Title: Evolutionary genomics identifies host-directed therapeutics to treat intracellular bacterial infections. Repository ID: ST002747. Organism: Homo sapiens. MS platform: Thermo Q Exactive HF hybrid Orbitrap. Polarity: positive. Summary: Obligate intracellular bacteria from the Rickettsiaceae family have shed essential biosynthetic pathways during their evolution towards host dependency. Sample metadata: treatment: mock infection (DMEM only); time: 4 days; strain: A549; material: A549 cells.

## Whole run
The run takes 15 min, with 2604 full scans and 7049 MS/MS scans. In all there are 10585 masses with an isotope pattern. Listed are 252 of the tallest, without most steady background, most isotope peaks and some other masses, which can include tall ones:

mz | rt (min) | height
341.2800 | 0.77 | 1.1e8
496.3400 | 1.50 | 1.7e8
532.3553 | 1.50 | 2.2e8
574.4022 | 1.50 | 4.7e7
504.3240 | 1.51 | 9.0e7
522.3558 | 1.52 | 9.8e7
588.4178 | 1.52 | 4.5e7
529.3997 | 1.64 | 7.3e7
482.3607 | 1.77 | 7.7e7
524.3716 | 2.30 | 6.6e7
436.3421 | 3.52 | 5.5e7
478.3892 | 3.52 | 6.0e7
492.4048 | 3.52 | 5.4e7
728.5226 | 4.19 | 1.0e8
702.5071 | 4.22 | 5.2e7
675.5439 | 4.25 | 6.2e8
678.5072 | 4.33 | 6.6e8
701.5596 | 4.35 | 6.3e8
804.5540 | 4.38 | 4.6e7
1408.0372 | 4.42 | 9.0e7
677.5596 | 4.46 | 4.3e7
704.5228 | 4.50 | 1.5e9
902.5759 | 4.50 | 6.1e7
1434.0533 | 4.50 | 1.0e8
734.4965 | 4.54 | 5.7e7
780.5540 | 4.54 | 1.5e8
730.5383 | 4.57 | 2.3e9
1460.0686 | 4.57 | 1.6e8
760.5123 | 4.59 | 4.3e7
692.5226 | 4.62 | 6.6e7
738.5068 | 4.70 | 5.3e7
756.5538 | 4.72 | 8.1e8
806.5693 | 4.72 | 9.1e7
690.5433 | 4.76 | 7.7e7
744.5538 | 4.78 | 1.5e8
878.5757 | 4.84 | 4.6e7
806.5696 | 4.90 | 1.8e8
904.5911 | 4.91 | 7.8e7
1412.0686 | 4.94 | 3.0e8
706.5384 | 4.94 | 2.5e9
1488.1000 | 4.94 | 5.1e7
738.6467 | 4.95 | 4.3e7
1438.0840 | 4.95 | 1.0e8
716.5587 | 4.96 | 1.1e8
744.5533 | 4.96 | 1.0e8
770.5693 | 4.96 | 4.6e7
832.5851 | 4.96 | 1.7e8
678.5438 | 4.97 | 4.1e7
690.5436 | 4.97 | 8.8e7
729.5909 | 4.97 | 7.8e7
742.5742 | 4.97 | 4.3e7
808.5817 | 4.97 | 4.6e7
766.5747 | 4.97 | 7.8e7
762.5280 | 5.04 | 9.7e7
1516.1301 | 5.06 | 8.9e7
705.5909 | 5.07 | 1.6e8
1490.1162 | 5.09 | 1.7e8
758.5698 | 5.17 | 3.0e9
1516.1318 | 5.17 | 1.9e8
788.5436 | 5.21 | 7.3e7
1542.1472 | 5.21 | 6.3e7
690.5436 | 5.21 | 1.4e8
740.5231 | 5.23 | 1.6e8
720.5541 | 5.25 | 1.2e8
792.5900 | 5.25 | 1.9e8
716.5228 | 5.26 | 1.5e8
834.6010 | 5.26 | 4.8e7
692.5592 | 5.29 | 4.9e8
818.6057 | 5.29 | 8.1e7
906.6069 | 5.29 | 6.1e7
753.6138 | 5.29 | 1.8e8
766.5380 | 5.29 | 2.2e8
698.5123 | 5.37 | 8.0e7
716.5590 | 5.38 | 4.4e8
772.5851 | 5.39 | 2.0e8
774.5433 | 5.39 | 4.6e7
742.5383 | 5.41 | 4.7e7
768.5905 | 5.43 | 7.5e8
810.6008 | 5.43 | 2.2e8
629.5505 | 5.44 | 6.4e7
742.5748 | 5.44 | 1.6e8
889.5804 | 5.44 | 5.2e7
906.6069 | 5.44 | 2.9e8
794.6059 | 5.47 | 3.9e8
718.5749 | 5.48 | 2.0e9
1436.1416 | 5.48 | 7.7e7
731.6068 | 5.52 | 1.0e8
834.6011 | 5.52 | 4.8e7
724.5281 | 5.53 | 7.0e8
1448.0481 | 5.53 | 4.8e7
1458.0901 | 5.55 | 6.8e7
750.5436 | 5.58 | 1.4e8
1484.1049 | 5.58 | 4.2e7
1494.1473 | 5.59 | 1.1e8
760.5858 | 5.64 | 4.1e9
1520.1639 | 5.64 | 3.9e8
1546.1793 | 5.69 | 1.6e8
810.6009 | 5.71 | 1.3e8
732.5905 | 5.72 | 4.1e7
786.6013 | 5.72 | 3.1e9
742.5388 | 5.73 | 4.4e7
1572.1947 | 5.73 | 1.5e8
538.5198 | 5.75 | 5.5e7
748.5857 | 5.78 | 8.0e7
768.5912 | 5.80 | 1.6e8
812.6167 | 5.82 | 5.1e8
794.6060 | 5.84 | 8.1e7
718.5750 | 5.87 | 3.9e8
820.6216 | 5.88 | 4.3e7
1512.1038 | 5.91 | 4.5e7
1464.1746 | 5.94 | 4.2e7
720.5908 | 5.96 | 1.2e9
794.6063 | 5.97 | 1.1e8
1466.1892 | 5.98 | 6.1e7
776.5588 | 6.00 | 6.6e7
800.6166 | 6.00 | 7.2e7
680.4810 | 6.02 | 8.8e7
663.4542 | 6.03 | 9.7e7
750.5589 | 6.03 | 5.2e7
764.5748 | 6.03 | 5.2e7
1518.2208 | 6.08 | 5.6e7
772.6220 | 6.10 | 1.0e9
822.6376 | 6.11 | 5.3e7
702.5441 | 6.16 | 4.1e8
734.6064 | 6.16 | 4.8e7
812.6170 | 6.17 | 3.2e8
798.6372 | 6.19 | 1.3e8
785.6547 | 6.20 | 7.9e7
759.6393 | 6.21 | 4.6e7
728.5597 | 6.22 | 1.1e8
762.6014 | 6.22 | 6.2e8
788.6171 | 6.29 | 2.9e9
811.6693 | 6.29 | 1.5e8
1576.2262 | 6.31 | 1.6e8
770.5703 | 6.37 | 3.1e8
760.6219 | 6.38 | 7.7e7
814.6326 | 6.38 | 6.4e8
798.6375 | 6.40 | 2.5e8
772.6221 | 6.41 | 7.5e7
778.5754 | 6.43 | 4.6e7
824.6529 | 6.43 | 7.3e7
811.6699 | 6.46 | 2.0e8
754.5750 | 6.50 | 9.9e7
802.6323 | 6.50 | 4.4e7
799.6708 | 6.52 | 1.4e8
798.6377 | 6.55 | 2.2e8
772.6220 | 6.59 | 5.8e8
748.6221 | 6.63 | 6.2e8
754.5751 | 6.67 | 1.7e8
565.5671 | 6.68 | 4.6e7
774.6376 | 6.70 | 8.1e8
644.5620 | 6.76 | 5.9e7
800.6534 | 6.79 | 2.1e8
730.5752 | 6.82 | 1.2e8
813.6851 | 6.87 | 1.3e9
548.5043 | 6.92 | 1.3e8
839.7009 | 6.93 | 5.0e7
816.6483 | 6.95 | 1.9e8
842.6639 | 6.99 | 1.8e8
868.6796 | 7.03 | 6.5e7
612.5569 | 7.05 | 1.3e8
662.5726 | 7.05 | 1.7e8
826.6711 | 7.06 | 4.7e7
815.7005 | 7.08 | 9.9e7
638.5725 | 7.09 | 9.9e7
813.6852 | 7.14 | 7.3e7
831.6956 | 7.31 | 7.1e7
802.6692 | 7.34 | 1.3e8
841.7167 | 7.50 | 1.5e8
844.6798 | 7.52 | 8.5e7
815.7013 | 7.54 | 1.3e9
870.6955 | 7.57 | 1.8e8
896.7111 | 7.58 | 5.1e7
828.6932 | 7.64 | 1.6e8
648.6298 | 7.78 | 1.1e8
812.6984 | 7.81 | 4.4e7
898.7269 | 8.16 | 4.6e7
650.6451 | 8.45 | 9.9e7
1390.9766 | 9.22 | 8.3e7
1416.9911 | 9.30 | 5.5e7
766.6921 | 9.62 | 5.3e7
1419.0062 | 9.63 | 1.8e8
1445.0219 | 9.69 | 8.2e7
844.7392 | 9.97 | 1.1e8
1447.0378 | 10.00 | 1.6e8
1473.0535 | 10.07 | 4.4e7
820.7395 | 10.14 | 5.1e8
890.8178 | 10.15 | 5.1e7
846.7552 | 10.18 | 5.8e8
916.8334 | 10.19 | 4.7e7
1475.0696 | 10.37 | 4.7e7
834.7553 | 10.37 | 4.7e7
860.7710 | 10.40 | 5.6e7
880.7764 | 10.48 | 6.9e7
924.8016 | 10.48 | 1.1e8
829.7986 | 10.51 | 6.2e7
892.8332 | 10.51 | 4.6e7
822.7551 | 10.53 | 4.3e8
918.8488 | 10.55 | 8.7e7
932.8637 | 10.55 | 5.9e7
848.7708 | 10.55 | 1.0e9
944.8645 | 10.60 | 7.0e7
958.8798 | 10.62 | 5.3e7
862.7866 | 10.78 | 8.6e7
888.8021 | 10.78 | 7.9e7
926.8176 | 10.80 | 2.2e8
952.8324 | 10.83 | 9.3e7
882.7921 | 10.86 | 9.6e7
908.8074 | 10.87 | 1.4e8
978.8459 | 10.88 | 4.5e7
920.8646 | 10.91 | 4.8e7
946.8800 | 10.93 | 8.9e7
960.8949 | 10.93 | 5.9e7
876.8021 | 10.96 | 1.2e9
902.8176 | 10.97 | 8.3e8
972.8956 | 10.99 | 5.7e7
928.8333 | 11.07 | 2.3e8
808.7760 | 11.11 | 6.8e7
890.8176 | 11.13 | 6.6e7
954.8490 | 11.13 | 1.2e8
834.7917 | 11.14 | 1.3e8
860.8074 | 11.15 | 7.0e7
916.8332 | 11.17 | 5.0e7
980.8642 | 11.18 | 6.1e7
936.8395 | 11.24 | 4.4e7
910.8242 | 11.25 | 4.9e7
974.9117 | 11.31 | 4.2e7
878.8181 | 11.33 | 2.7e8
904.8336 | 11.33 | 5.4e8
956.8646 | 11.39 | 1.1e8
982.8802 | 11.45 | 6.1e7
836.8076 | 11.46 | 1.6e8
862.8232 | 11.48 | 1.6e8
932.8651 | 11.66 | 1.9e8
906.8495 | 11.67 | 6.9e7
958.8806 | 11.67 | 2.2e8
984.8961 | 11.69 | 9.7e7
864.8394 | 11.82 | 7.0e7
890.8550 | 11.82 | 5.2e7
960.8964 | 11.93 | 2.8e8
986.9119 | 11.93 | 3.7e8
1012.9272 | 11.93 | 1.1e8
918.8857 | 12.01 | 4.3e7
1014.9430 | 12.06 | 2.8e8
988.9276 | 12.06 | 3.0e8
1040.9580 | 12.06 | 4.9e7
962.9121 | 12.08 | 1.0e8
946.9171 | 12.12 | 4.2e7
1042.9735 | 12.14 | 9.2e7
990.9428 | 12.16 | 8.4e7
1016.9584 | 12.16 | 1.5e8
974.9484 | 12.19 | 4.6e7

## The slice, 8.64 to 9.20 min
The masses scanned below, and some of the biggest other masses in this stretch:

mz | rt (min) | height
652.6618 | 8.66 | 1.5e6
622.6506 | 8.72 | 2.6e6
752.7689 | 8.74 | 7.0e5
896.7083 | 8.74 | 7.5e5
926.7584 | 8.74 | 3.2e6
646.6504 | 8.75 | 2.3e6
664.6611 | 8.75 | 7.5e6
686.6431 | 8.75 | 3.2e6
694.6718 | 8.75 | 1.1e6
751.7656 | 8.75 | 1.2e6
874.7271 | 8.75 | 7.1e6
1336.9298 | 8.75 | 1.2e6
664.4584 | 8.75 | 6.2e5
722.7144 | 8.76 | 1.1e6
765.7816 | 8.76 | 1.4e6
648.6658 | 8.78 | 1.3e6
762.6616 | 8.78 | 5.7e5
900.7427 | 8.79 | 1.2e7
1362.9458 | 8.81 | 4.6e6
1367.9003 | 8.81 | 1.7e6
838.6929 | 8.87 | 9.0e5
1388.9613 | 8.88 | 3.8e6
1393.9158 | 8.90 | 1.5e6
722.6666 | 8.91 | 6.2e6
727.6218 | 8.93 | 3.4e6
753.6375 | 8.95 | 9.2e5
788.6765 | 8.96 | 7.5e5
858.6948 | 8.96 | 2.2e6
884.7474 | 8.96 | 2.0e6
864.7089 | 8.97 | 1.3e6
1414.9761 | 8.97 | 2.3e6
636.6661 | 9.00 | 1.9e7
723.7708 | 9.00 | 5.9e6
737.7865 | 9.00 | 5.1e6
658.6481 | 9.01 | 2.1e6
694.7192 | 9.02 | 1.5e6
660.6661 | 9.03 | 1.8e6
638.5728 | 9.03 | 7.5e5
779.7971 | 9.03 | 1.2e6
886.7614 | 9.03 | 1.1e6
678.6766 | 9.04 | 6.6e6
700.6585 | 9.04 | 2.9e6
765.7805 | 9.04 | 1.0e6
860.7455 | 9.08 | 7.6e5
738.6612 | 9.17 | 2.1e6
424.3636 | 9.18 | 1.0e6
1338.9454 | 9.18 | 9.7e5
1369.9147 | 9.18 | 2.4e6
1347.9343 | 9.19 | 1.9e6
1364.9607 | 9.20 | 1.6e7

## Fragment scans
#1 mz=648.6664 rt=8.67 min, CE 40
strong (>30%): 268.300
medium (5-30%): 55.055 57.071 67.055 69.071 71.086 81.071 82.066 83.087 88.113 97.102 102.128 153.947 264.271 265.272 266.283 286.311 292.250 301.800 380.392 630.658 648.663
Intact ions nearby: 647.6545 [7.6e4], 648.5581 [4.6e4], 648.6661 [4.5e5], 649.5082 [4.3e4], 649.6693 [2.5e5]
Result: Best ion formula, uncertain: C43H86NO2+. A better scan would help confirm this.

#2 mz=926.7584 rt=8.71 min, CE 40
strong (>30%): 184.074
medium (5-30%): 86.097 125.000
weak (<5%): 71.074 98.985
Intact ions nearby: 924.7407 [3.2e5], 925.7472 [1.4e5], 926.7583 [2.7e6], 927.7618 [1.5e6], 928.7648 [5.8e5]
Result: Level 3: PC 46:2 | C54H104NO8P | [M+H]+.
Peak assignments: m/z 86.097 C5H12N+ | m/z 125.000 C2H6O4P+ | m/z 184.074 C5H15NO4P+

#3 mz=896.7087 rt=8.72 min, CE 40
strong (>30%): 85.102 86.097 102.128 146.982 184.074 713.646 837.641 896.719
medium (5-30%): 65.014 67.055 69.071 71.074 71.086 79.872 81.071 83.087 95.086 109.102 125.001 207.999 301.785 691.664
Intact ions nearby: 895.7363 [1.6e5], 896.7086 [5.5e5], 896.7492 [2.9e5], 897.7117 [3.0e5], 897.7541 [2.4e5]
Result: Ion formula C50H100NNaO8P+; adduct and structure open. Estimated probability 0.95.
Peak assignments: m/z 67.055 C5H7+ | m/z 69.071 C5H9+ | m/z 71.086 C5H11+ | m/z 81.071 C6H9+ | m/z 83.087 C6H11+ | m/z 85.102 C6H13+ | m/z 86.097 C5H12N+ | m/z 95.086 C7H11+ | m/z 102.128 C6H16N+ | m/z 109.102 C8H13+ | m/z 146.982 C2H5NaO4P+ | m/z 207.999 C3H8NNaO6P+ | m/z 713.646 C45H86NaO4+ (loss of C5H14NO4P) | m/z 837.641 C47H91NaO8P+ (loss of C3H9N) | m/z 896.719 C50H100NNaO8P+ precursor

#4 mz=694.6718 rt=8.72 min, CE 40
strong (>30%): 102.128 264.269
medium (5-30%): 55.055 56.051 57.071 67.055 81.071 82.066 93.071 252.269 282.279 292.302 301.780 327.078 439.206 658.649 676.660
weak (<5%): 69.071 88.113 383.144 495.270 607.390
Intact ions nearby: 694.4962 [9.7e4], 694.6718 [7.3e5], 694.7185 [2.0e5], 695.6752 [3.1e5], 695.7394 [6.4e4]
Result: Ion formula C44H88NO4+; adduct and structure open.

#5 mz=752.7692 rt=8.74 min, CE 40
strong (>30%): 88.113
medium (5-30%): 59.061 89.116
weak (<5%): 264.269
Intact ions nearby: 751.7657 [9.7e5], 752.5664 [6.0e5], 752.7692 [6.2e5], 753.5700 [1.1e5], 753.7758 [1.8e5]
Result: Low-mass fragments fit 88.113 C5H14N+, 59.061 C2H7N2+. No formula scored well. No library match. The spectrum may be mixed.

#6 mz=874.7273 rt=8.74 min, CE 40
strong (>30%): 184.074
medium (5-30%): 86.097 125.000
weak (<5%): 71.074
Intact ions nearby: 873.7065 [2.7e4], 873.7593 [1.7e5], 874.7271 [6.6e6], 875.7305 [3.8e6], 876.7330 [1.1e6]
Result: Fragments are those of a phosphatidylcholine. Mass fits PC 42:0, C50H100NO8P, as [M+H]+. Only the total of carbons and double bonds is known.
Peak assignments: m/z 86.097 C5H12N+ | m/z 125.000 C2H6O4P+ | m/z 184.074 C5H15NO4P+

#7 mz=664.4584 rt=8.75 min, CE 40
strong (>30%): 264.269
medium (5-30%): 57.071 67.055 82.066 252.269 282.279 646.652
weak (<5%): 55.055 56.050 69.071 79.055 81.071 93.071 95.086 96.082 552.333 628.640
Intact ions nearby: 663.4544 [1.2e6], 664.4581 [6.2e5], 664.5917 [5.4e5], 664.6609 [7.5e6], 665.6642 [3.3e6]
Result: Ion formula C42H64O4P+; adduct and structure open. What was isolated is the M+1 isotope of that ion. The spectrum may be mixed.

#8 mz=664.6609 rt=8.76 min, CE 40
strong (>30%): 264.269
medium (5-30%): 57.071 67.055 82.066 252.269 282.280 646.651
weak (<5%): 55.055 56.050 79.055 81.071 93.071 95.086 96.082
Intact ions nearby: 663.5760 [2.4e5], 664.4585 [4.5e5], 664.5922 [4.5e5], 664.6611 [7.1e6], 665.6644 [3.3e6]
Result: Lipid: Cer 18:1;O2/25:0 (C43H85NO3, [M+H]+).
Peak assignments: m/z 56.050 C3H6N+ | m/z 57.071 C4H9+ | m/z 67.055 C5H7+ | m/z 81.071 C6H9+ | m/z 82.066 C5H8N+ | m/z 95.086 C7H11+ | m/z 96.082 C6H10N+

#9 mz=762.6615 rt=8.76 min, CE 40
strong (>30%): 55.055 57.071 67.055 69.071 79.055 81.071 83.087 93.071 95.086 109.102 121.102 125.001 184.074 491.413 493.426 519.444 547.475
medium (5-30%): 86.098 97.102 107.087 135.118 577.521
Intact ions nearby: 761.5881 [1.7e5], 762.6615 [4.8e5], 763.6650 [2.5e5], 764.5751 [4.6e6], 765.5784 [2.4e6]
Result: The ion is best explained as C47H88NO6+.
Peak assignments: m/z 55.055 C4H7+ | m/z 57.071 C4H9+ | m/z 67.055 C5H7+ | m/z 69.071 C5H9+ | m/z 79.055 C6H7+ | m/z 81.071 C6H9+ | m/z 83.087 C6H11+ | m/z 86.098 C5H12N+ | m/z 93.071 C7H9+ | m/z 95.086 C7H11+ | m/z 97.102 C7H13+ | m/z 107.087 C8H11+ | m/z 109.102 C8H13+ | m/z 121.102 C9H13+ | m/z 135.118 C10H15+ | m/z 491.413 C31H55O4+ | m/z 519.444 C33H59O4+ | m/z 547.475 C35H63O4+ | m/z 577.521 C37H69O4+ (loss of C10H19NO2)

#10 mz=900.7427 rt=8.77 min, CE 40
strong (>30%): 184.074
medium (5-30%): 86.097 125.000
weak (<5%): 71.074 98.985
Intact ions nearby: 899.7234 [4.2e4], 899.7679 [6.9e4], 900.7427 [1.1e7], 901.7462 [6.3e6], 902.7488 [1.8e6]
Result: PC 44:1, C52H102NO8P, [M+H]+; phosphatidylcholine by its class-specific fragments.
Peak assignments: m/z 86.097 C5H12N+ | m/z 125.000 C2H6O4P+ | m/z 184.074 C5H15NO4P+

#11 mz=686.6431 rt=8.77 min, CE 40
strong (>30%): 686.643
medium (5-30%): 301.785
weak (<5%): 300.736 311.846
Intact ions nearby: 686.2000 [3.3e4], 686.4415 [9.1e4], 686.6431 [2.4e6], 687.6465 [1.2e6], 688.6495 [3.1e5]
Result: Elutes with scan 8, and together they fit one molecule, C43H85NO3, as [M+H]+ there and [M+Na]+ here. So this ion is probably C43H85NNaO3+.

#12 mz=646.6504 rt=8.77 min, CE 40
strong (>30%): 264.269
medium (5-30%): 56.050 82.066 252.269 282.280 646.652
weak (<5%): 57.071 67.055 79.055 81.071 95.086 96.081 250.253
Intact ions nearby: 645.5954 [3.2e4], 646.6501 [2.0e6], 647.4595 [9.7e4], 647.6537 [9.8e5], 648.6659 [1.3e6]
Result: Elutes with scan 8, and the two masses fit one molecule, C43H85NO3, as [M+H]+ there and [M+H-H2O]+ here. The ion is then C43H84NO2+.

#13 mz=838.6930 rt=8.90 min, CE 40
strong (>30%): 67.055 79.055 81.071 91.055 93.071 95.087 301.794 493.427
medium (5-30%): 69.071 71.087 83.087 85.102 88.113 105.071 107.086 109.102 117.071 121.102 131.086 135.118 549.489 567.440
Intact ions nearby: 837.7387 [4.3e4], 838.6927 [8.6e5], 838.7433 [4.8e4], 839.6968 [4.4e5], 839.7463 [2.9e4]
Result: Ion C53H92NO6+, likely [M+NH4]+ of C53H88O6; structure open. Estimated probability 0.97.
Peak assignments: m/z 67.055 C5H7+ | m/z 69.071 C5H9+ | m/z 71.087 C5H11+ | m/z 79.055 C6H7+ | m/z 81.071 C6H9+ | m/z 83.087 C6H11+ | m/z 85.102 C6H13+ | m/z 91.055 C7H7+ | m/z 93.071 C7H9+ | m/z 95.087 C7H11+ | m/z 105.071 C8H9+ | m/z 107.086 C8H11+ | m/z 109.102 C8H13+ | m/z 117.071 C9H9+ | m/z 121.102 C9H13+ | m/z 131.086 C10H11+ | m/z 135.118 C10H15+ | m/z 493.427 C31H57O4+

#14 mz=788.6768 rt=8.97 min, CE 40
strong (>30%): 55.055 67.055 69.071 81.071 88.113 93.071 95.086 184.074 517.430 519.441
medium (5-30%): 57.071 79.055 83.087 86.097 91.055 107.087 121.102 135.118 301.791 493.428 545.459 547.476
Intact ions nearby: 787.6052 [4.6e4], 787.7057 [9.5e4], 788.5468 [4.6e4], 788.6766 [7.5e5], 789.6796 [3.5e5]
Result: Level 4: C49H90NO6+.
Peak assignments: m/z 55.055 C4H7+ | m/z 57.071 C4H9+ | m/z 67.055 C5H7+ | m/z 69.071 C5H9+ | m/z 79.055 C6H7+ | m/z 81.071 C6H9+ | m/z 83.087 C6H11+ | m/z 86.097 C5H12N+ | m/z 88.113 C5H14N+ | m/z 91.055 C7H7+ | m/z 93.071 C7H9+ | m/z 95.086 C7H11+ | m/z 107.087 C8H11+ | m/z 121.102 C9H13+ | m/z 135.118 C10H15+ | m/z 493.428 C31H57O4+ | m/z 545.459 C35H61O4+ | m/z 547.476 C35H63O4+

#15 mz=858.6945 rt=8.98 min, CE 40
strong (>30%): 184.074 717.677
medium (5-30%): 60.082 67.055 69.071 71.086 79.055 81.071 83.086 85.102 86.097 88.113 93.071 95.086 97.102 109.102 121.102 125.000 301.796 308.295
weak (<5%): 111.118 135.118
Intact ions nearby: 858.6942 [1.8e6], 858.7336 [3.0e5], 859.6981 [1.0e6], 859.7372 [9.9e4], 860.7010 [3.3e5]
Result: Ion formula C49H97NO8P+; adduct and structure open. Estimated probability 0.99.
Peak assignments: m/z 60.082 C3H10N+ | m/z 67.055 C5H7+ | m/z 69.071 C5H9+ | m/z 71.086 C5H11+ | m/z 79.055 C6H7+ | m/z 81.071 C6H9+ | m/z 83.086 C6H11+ | m/z 85.102 C6H13+ | m/z 86.097 C5H12N+ | m/z 88.113 C5H14N+ | m/z 93.071 C7H9+ | m/z 95.086 C7H11+ | m/z 97.102 C7H13+ | m/z 109.102 C8H13+ | m/z 111.118 C8H15+ | m/z 121.102 C9H13+ | m/z 125.000 C2H6O4P+ | m/z 135.118 C10H15+ | m/z 184.074 C5H15NO4P+

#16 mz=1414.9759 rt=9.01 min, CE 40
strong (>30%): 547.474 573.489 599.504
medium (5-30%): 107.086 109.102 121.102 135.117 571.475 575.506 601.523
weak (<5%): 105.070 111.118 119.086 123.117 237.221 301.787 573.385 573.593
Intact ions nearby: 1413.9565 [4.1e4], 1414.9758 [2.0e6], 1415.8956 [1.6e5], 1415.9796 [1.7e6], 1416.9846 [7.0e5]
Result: Best ion formula, uncertain: C77H142NO17P2+. Much of the strong signal is not assigned to this ion.

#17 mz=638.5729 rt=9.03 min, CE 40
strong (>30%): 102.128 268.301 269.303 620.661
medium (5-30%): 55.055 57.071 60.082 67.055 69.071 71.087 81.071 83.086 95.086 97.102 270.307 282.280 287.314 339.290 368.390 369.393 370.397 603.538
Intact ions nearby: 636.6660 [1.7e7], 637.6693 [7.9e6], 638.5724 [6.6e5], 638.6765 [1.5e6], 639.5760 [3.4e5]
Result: Ion formula C39H76NO5+; adduct and structure open. The spectrum may be mixed.

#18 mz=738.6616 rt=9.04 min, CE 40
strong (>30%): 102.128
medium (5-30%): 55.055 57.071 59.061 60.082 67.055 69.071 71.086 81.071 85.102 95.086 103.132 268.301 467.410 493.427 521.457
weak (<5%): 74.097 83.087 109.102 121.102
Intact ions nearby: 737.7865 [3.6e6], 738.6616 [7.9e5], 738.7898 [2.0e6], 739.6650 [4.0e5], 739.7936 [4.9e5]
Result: Ion formula C45H88NO6+; adduct and structure open. Estimated probability 0.95.
Peak assignments: m/z 55.055 C4H7+ | m/z 57.071 C4H9+ | m/z 67.055 C5H7+ | m/z 69.071 C5H9+ | m/z 71.086 C5H11+ | m/z 81.071 C6H9+ | m/z 85.102 C6H13+ | m/z 95.086 C7H11+ | m/z 109.102 C8H13+ | m/z 268.301 C18H38N+ | m/z 493.427 C31H57O4+

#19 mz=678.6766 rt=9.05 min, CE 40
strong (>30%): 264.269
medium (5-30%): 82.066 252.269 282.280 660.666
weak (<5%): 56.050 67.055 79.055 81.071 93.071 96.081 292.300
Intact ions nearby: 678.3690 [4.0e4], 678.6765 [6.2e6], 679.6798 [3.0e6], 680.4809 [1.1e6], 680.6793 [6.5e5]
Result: Level 3: Cer 18:1;O2/26:0 | C44H87NO3 | [M+H]+. Double-bond positions are not determined.
Peak assignments: m/z 56.050 C3H6N+ | m/z 67.055 C5H7+ | m/z 82.066 C5H8N+ | m/z 96.081 C6H10N+

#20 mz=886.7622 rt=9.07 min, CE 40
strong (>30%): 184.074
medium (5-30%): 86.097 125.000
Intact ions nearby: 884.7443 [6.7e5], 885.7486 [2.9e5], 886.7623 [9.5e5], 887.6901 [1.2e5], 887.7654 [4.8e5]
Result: Lipid: PC O-44:1 (C52H104NO7P, [M+H]+).
Peak assignments: m/z 86.097 C5H12N+ | m/z 125.000 C2H6O4P+ | m/z 184.074 C5H15NO4P+

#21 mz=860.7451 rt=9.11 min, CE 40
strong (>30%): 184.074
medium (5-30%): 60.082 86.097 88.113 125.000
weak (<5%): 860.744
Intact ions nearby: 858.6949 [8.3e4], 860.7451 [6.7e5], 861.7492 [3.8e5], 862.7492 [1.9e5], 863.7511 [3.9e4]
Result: Level 3: PC O-42:0 | C50H102NO7P | [M+H]+. Only the total of carbons and double bonds is known.
Peak assignments: m/z 60.082 C3H10N+ | m/z 86.097 C5H12N+ | m/z 88.113 C5H14N+ | m/z 125.000 C2H6O4P+ | m/z 184.074 C5H15NO4P+ | m/z 860.744 C50H103NO7P+ precursor

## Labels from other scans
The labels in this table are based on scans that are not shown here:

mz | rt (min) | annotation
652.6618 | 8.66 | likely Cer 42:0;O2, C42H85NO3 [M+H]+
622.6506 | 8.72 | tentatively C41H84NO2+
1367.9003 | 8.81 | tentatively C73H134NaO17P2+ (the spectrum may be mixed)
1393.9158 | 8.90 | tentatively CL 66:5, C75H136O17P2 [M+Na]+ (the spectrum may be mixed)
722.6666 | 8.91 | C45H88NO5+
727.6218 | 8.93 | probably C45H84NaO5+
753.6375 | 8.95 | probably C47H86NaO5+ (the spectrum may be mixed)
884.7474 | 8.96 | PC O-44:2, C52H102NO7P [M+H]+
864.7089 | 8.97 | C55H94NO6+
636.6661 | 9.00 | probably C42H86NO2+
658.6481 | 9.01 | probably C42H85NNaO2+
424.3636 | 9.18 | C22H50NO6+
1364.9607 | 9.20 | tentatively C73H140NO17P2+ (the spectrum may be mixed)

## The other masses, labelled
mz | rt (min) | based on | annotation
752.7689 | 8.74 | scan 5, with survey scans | probably an isotope peak of 751.7656
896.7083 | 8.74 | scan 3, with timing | probably [M+Na]+ of the molecule that gives 874.7271 (PC 42:0)
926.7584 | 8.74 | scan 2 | PC 46:2, C54H104NO8P [M+H]+
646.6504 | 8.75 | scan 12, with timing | probably [M+H-H2O]+ of the molecule that gives 664.6611 (Cer 18:1;O2/25:0)
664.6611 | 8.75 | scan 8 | Cer 18:1;O2/25:0, C43H85NO3 [M+H]+
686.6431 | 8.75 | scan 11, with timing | probably [M+Na]+ of the molecule that gives 664.6611 (Cer 18:1;O2/25:0)
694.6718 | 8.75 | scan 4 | probably C44H88NO4+
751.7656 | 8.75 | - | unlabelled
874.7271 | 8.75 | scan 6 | PC 42:0, C50H100NO8P [M+H]+
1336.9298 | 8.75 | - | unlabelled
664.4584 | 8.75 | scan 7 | perhaps an isotope peak of C42H64O4P+
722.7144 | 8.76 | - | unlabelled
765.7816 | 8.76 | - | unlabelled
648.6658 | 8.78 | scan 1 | tentatively C43H86NO2+
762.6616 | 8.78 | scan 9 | C47H88NO6+
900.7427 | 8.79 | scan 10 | PC 44:1, C52H102NO8P [M+H]+
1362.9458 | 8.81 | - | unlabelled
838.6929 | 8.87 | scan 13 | probably C53H88O6 [M+NH4]+
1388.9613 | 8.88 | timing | probably [M+NH4]+ of the molecule that gives 1393.9158 (tentatively CL 66:5)
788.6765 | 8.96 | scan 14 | C49H90NO6+
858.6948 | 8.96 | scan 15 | C49H97NO8P+
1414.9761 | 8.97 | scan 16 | tentatively C77H142NO17P2+ (the spectrum may be mixed)
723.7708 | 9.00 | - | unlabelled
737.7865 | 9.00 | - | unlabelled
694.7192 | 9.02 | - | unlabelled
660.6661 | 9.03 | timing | probably [M+H-H2O]+ of the molecule that gives 678.6766 (Cer 18:1;O2/26:0)
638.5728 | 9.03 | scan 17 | probably C39H76NO5+ (the spectrum may be mixed)
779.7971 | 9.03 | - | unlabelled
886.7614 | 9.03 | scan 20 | PC O-44:1, C52H104NO7P [M+H]+
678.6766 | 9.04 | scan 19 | Cer 18:1;O2/26:0, C44H87NO3 [M+H]+
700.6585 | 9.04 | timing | probably [M+Na]+ of the molecule that gives 678.6766 (Cer 18:1;O2/26:0)
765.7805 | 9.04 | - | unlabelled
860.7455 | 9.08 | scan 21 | PC O-42:0, C50H102NO7P [M+H]+
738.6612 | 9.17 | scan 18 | C45H88NO6+
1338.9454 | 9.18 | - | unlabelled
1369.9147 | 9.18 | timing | probably [M+Na]+ of the molecule that gives 1364.9607 (tentatively C73H136O17P2)
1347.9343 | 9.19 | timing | probably [M+H]+ of the molecule that gives 1364.9607 (tentatively C73H136O17P2)

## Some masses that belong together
- At 8.75 min, 3 masses probably come from one molecule, Cer 18:1;O2/25:0 (C43H85NO3): 664.6611 [M+H]+, 686.6431 [M+Na]+ and 646.6504 [M+H-H2O]+.
- At 8.75 min, 2 masses probably come from one molecule, PC 42:0 (C50H100NO8P): 874.7271 [M+H]+ and 896.7083 [M+Na]+.
- At 8.90 min, 2 masses probably come from one molecule, tentatively CL 66:5 (C75H136O17P2): 1393.9158 [M+Na]+ and 1388.9613 [M+NH4]+.
- At 9.04 min, 3 masses probably come from one molecule, Cer 18:1;O2/26:0 (C44H87NO3): 678.6766 [M+H]+, 700.6585 [M+Na]+ and 660.6661 [M+H-H2O]+.
- At 9.20 min, 3 masses probably come from one molecule, C73H136O17P2: 1364.9607 [M+NH4]+, 1347.9343 [M+H]+ and 1369.9147 [M+Na]+.